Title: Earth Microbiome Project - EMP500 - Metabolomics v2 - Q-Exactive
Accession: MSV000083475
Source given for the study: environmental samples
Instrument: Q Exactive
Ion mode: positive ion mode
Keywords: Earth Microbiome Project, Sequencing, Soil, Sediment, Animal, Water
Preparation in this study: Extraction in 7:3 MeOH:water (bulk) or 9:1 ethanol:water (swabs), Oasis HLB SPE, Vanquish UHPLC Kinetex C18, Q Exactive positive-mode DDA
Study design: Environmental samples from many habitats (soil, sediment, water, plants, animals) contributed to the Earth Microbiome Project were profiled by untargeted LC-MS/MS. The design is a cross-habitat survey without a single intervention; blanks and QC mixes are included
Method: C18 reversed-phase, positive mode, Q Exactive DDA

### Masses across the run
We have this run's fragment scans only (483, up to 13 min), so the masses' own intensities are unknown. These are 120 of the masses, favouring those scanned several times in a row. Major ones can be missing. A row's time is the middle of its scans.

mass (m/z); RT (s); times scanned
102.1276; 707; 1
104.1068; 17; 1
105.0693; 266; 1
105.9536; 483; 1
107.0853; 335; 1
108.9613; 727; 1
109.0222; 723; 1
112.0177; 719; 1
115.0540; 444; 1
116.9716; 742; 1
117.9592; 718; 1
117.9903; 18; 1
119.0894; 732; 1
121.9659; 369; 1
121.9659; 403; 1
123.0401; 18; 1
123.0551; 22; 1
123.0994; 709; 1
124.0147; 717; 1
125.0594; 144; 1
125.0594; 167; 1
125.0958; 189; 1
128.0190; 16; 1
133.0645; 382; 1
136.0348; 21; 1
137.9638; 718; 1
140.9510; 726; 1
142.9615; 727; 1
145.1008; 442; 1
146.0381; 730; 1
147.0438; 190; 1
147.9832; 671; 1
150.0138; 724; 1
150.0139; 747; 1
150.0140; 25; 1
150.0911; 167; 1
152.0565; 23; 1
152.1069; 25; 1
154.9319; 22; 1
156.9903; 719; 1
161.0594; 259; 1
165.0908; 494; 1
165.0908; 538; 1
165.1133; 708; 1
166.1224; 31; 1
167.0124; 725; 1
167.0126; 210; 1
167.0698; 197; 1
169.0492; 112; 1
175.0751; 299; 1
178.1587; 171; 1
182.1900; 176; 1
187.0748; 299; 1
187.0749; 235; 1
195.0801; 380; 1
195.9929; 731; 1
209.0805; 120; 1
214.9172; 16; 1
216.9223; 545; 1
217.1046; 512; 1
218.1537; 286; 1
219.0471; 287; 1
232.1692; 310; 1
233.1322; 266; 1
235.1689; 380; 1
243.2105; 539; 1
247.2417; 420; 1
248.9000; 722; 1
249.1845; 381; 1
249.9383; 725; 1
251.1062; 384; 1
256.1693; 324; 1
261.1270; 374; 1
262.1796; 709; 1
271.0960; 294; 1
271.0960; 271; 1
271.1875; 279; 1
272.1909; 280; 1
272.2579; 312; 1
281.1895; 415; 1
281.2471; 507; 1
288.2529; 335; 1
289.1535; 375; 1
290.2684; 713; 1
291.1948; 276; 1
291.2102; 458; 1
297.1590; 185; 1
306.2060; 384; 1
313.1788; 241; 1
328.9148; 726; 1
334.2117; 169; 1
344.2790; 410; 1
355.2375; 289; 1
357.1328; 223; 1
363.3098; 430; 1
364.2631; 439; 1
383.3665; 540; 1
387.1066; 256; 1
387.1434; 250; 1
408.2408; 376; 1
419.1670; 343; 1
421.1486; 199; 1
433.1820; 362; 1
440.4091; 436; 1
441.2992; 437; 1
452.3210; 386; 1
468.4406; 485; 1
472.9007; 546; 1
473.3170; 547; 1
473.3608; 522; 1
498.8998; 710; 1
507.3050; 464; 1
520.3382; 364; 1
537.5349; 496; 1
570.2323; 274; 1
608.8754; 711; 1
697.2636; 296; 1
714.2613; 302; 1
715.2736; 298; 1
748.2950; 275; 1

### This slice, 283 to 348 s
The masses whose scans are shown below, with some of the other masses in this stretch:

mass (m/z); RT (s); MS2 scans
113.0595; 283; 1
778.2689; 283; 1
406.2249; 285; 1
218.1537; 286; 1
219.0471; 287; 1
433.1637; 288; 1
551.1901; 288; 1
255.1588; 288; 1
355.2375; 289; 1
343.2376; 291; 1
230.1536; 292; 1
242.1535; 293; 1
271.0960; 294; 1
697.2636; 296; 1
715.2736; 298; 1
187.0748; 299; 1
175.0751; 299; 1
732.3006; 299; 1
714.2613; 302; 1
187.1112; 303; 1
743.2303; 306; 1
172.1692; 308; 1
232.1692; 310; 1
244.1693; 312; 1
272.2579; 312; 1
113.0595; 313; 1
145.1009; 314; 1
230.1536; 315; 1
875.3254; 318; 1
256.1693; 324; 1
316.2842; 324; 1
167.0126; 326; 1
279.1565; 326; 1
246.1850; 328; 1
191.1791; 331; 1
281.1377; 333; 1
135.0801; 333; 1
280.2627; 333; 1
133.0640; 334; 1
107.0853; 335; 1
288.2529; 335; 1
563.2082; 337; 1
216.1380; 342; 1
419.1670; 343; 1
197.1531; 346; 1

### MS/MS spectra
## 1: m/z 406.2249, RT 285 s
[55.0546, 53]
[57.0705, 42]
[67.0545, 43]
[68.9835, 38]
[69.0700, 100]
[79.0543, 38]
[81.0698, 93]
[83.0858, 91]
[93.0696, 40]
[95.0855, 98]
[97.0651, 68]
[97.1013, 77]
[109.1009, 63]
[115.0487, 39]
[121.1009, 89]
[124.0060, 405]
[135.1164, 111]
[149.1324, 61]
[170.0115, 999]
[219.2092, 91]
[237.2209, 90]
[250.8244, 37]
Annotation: Best ion formula, uncertain: C19H36NO6S+.
Annotated peaks: 55.0546 C4H7+ | 57.0705 C4H9+ | 67.0545 C5H7+ | 69.0700 C5H9+ | 81.0698 C6H9+ | 83.0858 C6H11+ | 93.0696 C7H9+ | 95.0855 C7H11+ | 97.0651 C6H9O+ | 97.1013 C7H13+ | 109.1009 C8H13+ | 121.1009 C9H13+ | 124.0060 C2H6NO3S+ | 135.1164 C10H15+ | 149.1324 C11H17+ | 170.0115 C3H8NO5S+ | 237.2209 C16H29O+

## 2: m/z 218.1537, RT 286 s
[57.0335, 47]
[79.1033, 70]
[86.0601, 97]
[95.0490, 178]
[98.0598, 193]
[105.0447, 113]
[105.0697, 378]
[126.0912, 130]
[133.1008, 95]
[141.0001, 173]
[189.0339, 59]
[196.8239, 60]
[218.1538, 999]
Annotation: Likely formula C14H19NO ([M+H]+, ion C14H20NO+). Likely class: Benzene and substituted derivatives.
Annotated peaks: 57.0335 C3H5O+ | 86.0601 C4H8NO+ | 95.0490 C6H7O+ | 98.0598 C5H8NO+ | 105.0697 C8H9+ | 126.0912 C7H12NO+ | 133.1008 C10H13+ | 218.1538 C14H20NO+ precursor
Candidates for C14H19NO [M+H]+, with the chance of each: 1-[3-(4-methylphenyl)propyl]pyrrolidin-2-one, Cc1ccc(CCCN2CCCC2=O)cc1 35% | Cc1cccc(CCCN2CCCC2=O)c1 (in silico) 3% | not listed 62%

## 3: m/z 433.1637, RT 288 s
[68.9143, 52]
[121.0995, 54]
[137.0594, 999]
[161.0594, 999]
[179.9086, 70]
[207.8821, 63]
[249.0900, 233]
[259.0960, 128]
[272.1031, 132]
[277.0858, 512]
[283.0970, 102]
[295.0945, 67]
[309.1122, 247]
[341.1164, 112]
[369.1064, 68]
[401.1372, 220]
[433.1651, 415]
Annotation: Ion formula C26H25O6+; adduct and structure open.
Annotated peaks: 137.0594 C8H9O2+ | 161.0594 C10H9O2+ | 249.0900 C17H13O2+ | 259.0960 C15H15O4+ | 272.1031 C16H16O4+• | 277.0858 C18H13O3+ | 283.0970 C17H15O4+ | 309.1122 C19H17O4+ | 341.1164 C23H17O3+ | 401.1372 C25H21O5+ | 433.1651 C26H25O6+ precursor

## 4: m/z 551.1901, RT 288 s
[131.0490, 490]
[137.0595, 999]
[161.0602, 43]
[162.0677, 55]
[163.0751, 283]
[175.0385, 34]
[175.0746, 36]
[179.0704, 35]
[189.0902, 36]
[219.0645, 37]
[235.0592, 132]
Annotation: Ion formula C30H31O10+; adduct and structure open.
Annotated peaks: 131.0490 C9H7O+ | 137.0595 C8H9O2+ | 161.0602 C10H9O2+ | 163.0751 C10H11O2+ | 235.0592 C12H11O5+

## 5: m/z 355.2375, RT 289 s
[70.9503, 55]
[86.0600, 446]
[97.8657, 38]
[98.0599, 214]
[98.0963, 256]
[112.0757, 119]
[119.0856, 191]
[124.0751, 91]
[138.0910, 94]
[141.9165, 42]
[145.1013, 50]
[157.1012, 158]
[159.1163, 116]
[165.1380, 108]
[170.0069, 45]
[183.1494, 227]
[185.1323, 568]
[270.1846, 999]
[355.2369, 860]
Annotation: Best ion formula, uncertain: C22H31N2O2+.
Annotated peaks: 86.0600 C4H8NO+ | 98.0599 C5H8NO+ | 98.0963 C6H12N+ | 112.0757 C6H10NO+ | 119.0856 C9H11+ | 124.0751 C7H10NO+ | 138.0910 C8H12NO+ | 145.1013 C11H13+ | 157.1012 C12H13+ | 159.1163 C12H15+ | 165.1380 C10H17N2+ | 183.1494 C10H19N2O+ | 185.1323 C14H17+ | 270.1846 C18H24NO+ | 355.2369 C22H31N2O2+ precursor

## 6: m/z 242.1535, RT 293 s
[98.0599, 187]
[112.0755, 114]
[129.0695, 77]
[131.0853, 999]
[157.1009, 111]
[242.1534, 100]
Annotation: Ion formula C16H20NO+; adduct and structure open.
Annotated peaks: 98.0599 C5H8NO+ | 112.0755 C6H10NO+ | 129.0695 C10H9+ | 131.0853 C10H11+ | 157.1009 C12H13+ | 242.1534 C16H20NO+ precursor

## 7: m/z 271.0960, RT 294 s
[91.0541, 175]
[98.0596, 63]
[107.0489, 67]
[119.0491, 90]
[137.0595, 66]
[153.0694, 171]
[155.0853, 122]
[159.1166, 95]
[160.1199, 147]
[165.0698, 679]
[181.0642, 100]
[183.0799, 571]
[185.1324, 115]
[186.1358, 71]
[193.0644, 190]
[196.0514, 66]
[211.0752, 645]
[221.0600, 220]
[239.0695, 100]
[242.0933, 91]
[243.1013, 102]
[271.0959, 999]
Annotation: Likely formula C16H14O4 ([M+H]+, ion C16H15O4+). Likely class: Stilbenes.
Annotated peaks: 91.0541 C7H7+ | 107.0489 C7H7O+ | 119.0491 C8H7O+ | 137.0595 C8H9O2+ | 153.0694 C12H9+ | 155.0853 C12H11+ | 165.0698 C13H9+ | 181.0642 C13H9O+ | 183.0799 C13H11O+ | 193.0644 C14H9O+ | 211.0752 C14H11O2+ | 221.0600 C15H9O2+ | 239.0695 C15H11O3+ | 242.0933 C15H14O3+• | 243.1013 C15H15O3+ | 271.0959 C16H15O4+ precursor
Candidates for C16H14O4 [M+H]+, with the chance of each: COc1cc(C=Cc2ccc(O)c(C=O)c2)ccc1O 12% | COc1cc(C=Cc2ccc(O)cc2)cc(C=O)c1O (in silico) 5% | not listed 83%

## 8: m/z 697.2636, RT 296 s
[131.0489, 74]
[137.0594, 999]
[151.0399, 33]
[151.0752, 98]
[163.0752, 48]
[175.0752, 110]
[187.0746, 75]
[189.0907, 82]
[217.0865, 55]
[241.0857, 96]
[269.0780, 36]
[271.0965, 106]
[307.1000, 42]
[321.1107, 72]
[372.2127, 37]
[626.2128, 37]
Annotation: Best ion formula, uncertain: C40H41O11+. This ion alone may not settle the call.
Annotated peaks: 131.0489 C9H7O+ | 137.0594 C8H9O2+ | 151.0752 C9H11O2+ | 163.0752 C10H11O2+ | 175.0752 C11H11O2+ | 187.0746 C12H11O2+ | 189.0907 C12H13O2+ | 217.0865 C13H13O3+ | 241.0857 C15H13O3+ | 271.0965 C16H15O4+ | 321.1107 C20H17O4+

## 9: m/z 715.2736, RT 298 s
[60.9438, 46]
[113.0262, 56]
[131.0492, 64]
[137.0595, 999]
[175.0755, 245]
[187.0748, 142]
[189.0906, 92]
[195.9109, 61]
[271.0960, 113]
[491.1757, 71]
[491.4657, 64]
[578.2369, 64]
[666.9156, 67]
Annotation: Likely formula C40H42O12 ([M+H]+, ion C40H43O12+).
Annotated peaks: 131.0492 C9H7O+ | 137.0595 C8H9O2+ | 175.0755 C11H11O2+ | 187.0748 C12H11O2+ | 189.0906 C12H13O2+ | 271.0960 C16H15O4+
Candidates for C40H42O12 [M+H]+, with the chance of each: COc1cc(C2OCC3C(c4cc(OC)c(O)c(-c5cc(C6OCC7C(c8ccc(O)c(OC)c8)OCC67)cc(OC)c5O)c4)OCC23)ccc1O 10% | COc1cc(CC2COC(=O)C2Cc2cc(OC)c(O)c(-c3cc(CC4COC(=O)C4Cc4ccc(O)c(OC)c4)cc(OC)c3O)c2)ccc1O (in silico) 3% | not listed 87%

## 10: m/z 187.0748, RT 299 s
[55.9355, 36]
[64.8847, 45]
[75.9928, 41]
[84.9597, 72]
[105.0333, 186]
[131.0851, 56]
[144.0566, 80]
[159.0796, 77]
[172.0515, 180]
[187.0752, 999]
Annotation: Best ion formula, uncertain: C12H11O2+.
Annotated peaks: 105.0333 C7H5O+ | 131.0851 C10H11+ | 144.0566 C10H8O+• | 159.0796 C11H11O+ | 172.0515 C11H8O2+• | 187.0752 C12H11O2+ precursor

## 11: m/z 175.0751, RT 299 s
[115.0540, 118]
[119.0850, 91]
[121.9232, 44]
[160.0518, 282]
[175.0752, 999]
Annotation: Ion formula C11H11O2+; adduct and structure open.
Annotated peaks: 115.0540 C9H7+ | 119.0850 C9H11+ | 160.0518 C10H8O2+• | 175.0752 C11H11O2+ precursor
Candidates, with the chance of each: Dehydrozingerone, COc1cc(C=CC(C)=O)ccc1O as [M+H-H2O]+ 16% | 4-Methoxy-1-naphthol, COc1ccc(O)c2ccccc12 as [M+H]+ 8% | not listed 76%

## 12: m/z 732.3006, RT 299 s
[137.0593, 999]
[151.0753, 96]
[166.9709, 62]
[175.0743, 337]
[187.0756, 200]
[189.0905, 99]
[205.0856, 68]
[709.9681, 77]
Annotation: Elutes with scan 9, and the two masses fit one molecule, C40H42O12, as [M+H]+ there and [M+NH4]+ here. [M+NH4]+ of C40H42O12; a weak lead is COc1cc(C2OCC3C(c4cc(OC)c(O)c(-c5cc(C6OCC7C(c8ccc(O)c(OC)c8)OCC67)cc(OC)c5O)c4)OCC23)ccc1O or something close to it.
Annotated peaks: 137.0593 C8H9O2+ | 151.0753 C9H11O2+ | 175.0743 C11H11O2+ | 187.0756 C12H11O2+ | 189.0905 C12H13O2+ | 205.0856 C12H13O3+
Candidates for C40H42O12 [M+NH4]+, with the chance of each: COc1cc(C2OCC3C(c4cc(OC)c(O)c(-c5cc(C6OCC7C(c8ccc(O)c(OC)c8)OCC67)cc(OC)c5O)c4)OCC23)ccc1O 39% | not listed 61%

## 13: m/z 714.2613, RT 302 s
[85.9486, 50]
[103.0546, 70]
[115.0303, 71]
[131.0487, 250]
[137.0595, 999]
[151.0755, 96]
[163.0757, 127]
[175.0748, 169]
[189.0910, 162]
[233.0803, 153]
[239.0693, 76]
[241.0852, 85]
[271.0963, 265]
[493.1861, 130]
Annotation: By mass alone: 151.0755 C9H11O2+, 131.0487 C9H7O+.

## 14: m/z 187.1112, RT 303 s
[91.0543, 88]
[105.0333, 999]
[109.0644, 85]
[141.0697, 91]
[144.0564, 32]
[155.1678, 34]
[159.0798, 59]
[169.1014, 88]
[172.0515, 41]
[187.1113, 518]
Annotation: Ion formula C13H15O+; adduct and structure open.
Annotated peaks: 91.0543 C7H7+ | 105.0333 C7H5O+ | 109.0644 C7H9O+ | 141.0697 C11H9+ | 159.0798 C11H11O+ | 169.1014 C13H13+ | 187.1113 C13H15O+ precursor

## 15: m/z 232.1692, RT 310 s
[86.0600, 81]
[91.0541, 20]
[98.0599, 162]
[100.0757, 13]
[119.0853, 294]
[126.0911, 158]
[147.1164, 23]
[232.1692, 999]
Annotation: Ion formula C15H22NO+; adduct and structure open. Likely class: Benzene and substituted derivatives.
Annotated peaks: 86.0600 C4H8NO+ | 91.0541 C7H7+ | 98.0599 C5H8NO+ | 100.0757 C5H10NO+ | 119.0853 C9H11+ | 126.0911 C7H12NO+ | 147.1164 C11H15+ | 232.1692 C15H22NO+ precursor

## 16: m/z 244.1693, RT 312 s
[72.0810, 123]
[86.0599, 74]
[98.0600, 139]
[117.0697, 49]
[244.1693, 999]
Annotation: Ion formula C16H22NO+; adduct and structure open.
Annotated peaks: 72.0810 C4H10N+ | 86.0599 C4H8NO+ | 98.0600 C5H8NO+ | 117.0697 C9H9+ | 244.1693 C16H22NO+ precursor

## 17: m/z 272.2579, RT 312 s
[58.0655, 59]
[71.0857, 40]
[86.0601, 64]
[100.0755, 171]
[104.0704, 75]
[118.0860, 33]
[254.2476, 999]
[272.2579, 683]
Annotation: Likely formula C16H33NO2 ([M+H]+, ion C16H34NO2+).
Annotated peaks: 58.0655 C3H8N+ | 71.0857 C5H11+ | 86.0601 C4H8NO+ | 100.0755 C5H10NO+ | 104.0704 C4H10NO2+ | 254.2476 C16H32NO+ | 272.2579 C16H34NO2+ precursor
Candidates for C16H33NO2 [M+H]+, with the chance of each: CCCCCCCCCCCCN1CCOC(O)C1 (in silico) 11% | not listed 89%

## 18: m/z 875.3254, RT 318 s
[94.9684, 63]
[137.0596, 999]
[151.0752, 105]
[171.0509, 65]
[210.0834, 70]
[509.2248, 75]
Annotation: By mass alone: 151.0752 C9H11O2+, 137.0596 C8H9O2+.

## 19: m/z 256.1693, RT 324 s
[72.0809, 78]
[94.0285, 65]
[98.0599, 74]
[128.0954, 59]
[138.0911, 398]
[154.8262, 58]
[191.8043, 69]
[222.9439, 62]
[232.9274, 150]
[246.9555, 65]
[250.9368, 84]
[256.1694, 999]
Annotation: Ion formula C17H22NO+; adduct and structure open.
Annotated peaks: 72.0809 C4H10N+ | 94.0285 C5H4NO+ | 98.0599 C5H8NO+ | 138.0911 C8H12NO+ | 256.1694 C17H22NO+ precursor

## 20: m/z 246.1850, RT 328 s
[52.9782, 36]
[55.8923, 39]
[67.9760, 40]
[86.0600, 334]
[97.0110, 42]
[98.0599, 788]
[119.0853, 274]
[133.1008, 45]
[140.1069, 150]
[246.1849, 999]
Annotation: Ion formula C16H24NO+; adduct and structure open.
Annotated peaks: 86.0600 C4H8NO+ | 98.0599 C5H8NO+ | 119.0853 C9H11+ | 133.1008 C10H13+ | 140.1069 C8H14NO+ | 246.1849 C16H24NO+ precursor

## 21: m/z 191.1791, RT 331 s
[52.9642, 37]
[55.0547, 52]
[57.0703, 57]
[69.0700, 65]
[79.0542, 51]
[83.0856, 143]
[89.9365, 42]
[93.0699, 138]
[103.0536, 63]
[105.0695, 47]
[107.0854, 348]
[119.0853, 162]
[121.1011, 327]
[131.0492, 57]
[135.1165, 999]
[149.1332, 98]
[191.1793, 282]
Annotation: Ion formula C14H23+; adduct and structure open.
Annotated peaks: 55.0547 C4H7+ | 57.0703 C4H9+ | 69.0700 C5H9+ | 79.0542 C6H7+ | 83.0856 C6H11+ | 93.0699 C7H9+ | 105.0695 C8H9+ | 107.0854 C8H11+ | 119.0853 C9H11+ | 121.1011 C9H13+ | 135.1165 C10H15+ | 149.1332 C11H17+ | 191.1793 C14H23+ precursor

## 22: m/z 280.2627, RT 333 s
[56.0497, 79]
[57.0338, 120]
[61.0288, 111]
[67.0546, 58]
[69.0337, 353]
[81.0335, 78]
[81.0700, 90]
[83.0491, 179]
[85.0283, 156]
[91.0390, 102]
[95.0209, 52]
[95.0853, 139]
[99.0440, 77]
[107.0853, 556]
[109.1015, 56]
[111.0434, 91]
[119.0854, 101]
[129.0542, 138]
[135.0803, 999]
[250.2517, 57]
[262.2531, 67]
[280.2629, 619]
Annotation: Ion formula C18H34NO+; adduct and structure open.
Annotated peaks: 56.0497 C3H6N+ | 57.0338 C3H5O+ | 67.0546 C5H7+ | 69.0337 C4H5O+ | 81.0335 C5H5O+ | 81.0700 C6H9+ | 83.0491 C5H7O+ | 95.0853 C7H11+ | 107.0853 C8H11+ | 109.1015 C8H13+ | 119.0854 C9H11+ | 135.0803 C9H11O+ | 250.2517 C17H32N+ | 262.2531 C18H32N+ | 280.2629 C18H34NO+ precursor

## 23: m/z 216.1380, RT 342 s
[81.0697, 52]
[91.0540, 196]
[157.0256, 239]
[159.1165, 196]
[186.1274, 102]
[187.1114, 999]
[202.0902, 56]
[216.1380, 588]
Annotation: Likely formula C14H17NO ([M+H]+, ion C14H18NO+).
Annotated peaks: 81.0697 C6H9+ | 91.0540 C7H7+ | 159.1165 C12H15+ | 186.1274 C13H16N+ | 187.1114 C13H15O+ | 216.1380 C14H18NO+ precursor

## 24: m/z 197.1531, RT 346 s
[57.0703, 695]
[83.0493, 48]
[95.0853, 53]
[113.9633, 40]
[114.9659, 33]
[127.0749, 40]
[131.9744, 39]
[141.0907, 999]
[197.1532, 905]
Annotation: Likely formula C12H20O2 ([M+H]+, ion C12H21O2+).
Annotated peaks: 57.0703 C4H9+ | 83.0493 C5H7O+ | 95.0853 C7H11+ | 127.0749 C7H11O2+ | 141.0907 C8H13O2+ | 197.1532 C12H21O2+ precursor
Candidates for C12H20O2 [M+H]+, with the chance of each: 2-tert-butyl-5,5-dimethylcyclohexane-1,3-dione, CC1(C)CC(=O)C(C(C)(C)C)C(=O)C1 44% | 5,5-dimethyl-3-(2-methylpropoxy)cyclohex-2-en-1-one, CC(C)COC1=CC(=O)CC(C)(C)C1 6% | not listed 50%

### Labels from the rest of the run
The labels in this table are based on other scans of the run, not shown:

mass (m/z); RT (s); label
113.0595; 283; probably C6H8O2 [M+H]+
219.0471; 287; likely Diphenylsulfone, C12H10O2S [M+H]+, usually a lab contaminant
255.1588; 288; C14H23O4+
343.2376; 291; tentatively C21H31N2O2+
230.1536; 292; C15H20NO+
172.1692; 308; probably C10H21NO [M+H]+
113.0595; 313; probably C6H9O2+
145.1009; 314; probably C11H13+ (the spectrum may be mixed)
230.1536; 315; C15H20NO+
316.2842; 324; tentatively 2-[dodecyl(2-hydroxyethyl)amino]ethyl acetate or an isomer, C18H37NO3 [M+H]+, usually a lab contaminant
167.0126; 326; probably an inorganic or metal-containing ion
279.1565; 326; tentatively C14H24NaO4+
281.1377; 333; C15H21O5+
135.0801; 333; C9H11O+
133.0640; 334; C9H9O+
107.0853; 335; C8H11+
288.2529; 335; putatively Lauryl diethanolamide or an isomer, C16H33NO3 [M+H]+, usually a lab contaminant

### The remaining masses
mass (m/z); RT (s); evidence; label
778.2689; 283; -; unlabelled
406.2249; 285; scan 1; tentatively C19H36NO6S+
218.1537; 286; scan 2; probably C14H19NO [M+H]+
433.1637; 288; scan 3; C26H25O6+
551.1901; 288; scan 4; C30H31O10+
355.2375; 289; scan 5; tentatively C22H31N2O2+
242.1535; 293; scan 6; C16H20NO+
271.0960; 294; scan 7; probably C16H14O4 [M+H]+
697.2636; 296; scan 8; tentatively C40H41O11+
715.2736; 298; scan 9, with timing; probably [M+H]+ of the molecule that gives 732.3006 (C40H42O12)
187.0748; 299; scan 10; tentatively C12H11O2+
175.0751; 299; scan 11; C11H11O2+
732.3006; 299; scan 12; tentatively COc1cc(C2OCC3C(c4cc(OC)c(O)c(-c5cc(C6OCC7C(c8ccc(O)c(OC)c8)OCC67)cc(OC)c5O)c4)OCC23)ccc1O or an isomer, C40H42O12 [M+NH4]+
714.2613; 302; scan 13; unlabelled
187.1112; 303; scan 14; C13H15O+
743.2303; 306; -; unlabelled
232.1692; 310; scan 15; C15H22NO+
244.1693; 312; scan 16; C16H22NO+
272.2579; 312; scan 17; probably C16H33NO2 [M+H]+
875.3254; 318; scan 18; unlabelled
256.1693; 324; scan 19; C17H22NO+
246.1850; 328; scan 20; C16H24NO+
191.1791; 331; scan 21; C14H23+
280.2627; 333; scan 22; C18H34NO+
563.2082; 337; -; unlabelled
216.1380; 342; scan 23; probably C14H17NO [M+H]+
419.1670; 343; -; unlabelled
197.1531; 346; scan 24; probably C12H20O2 [M+H]+

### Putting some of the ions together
- At 299 s, 2 masses probably come from one molecule, tentatively COc1cc(C2OCC3C(c4cc(OC)c(O)c(-c5cc(C6OCC7C(c8ccc(O)c(OC)c8)OCC67)cc(OC)c5O)c4)OCC23)ccc1O or an isomer (C40H42O12): 732.3006 [M+NH4]+ and 715.2736 [M+H]+.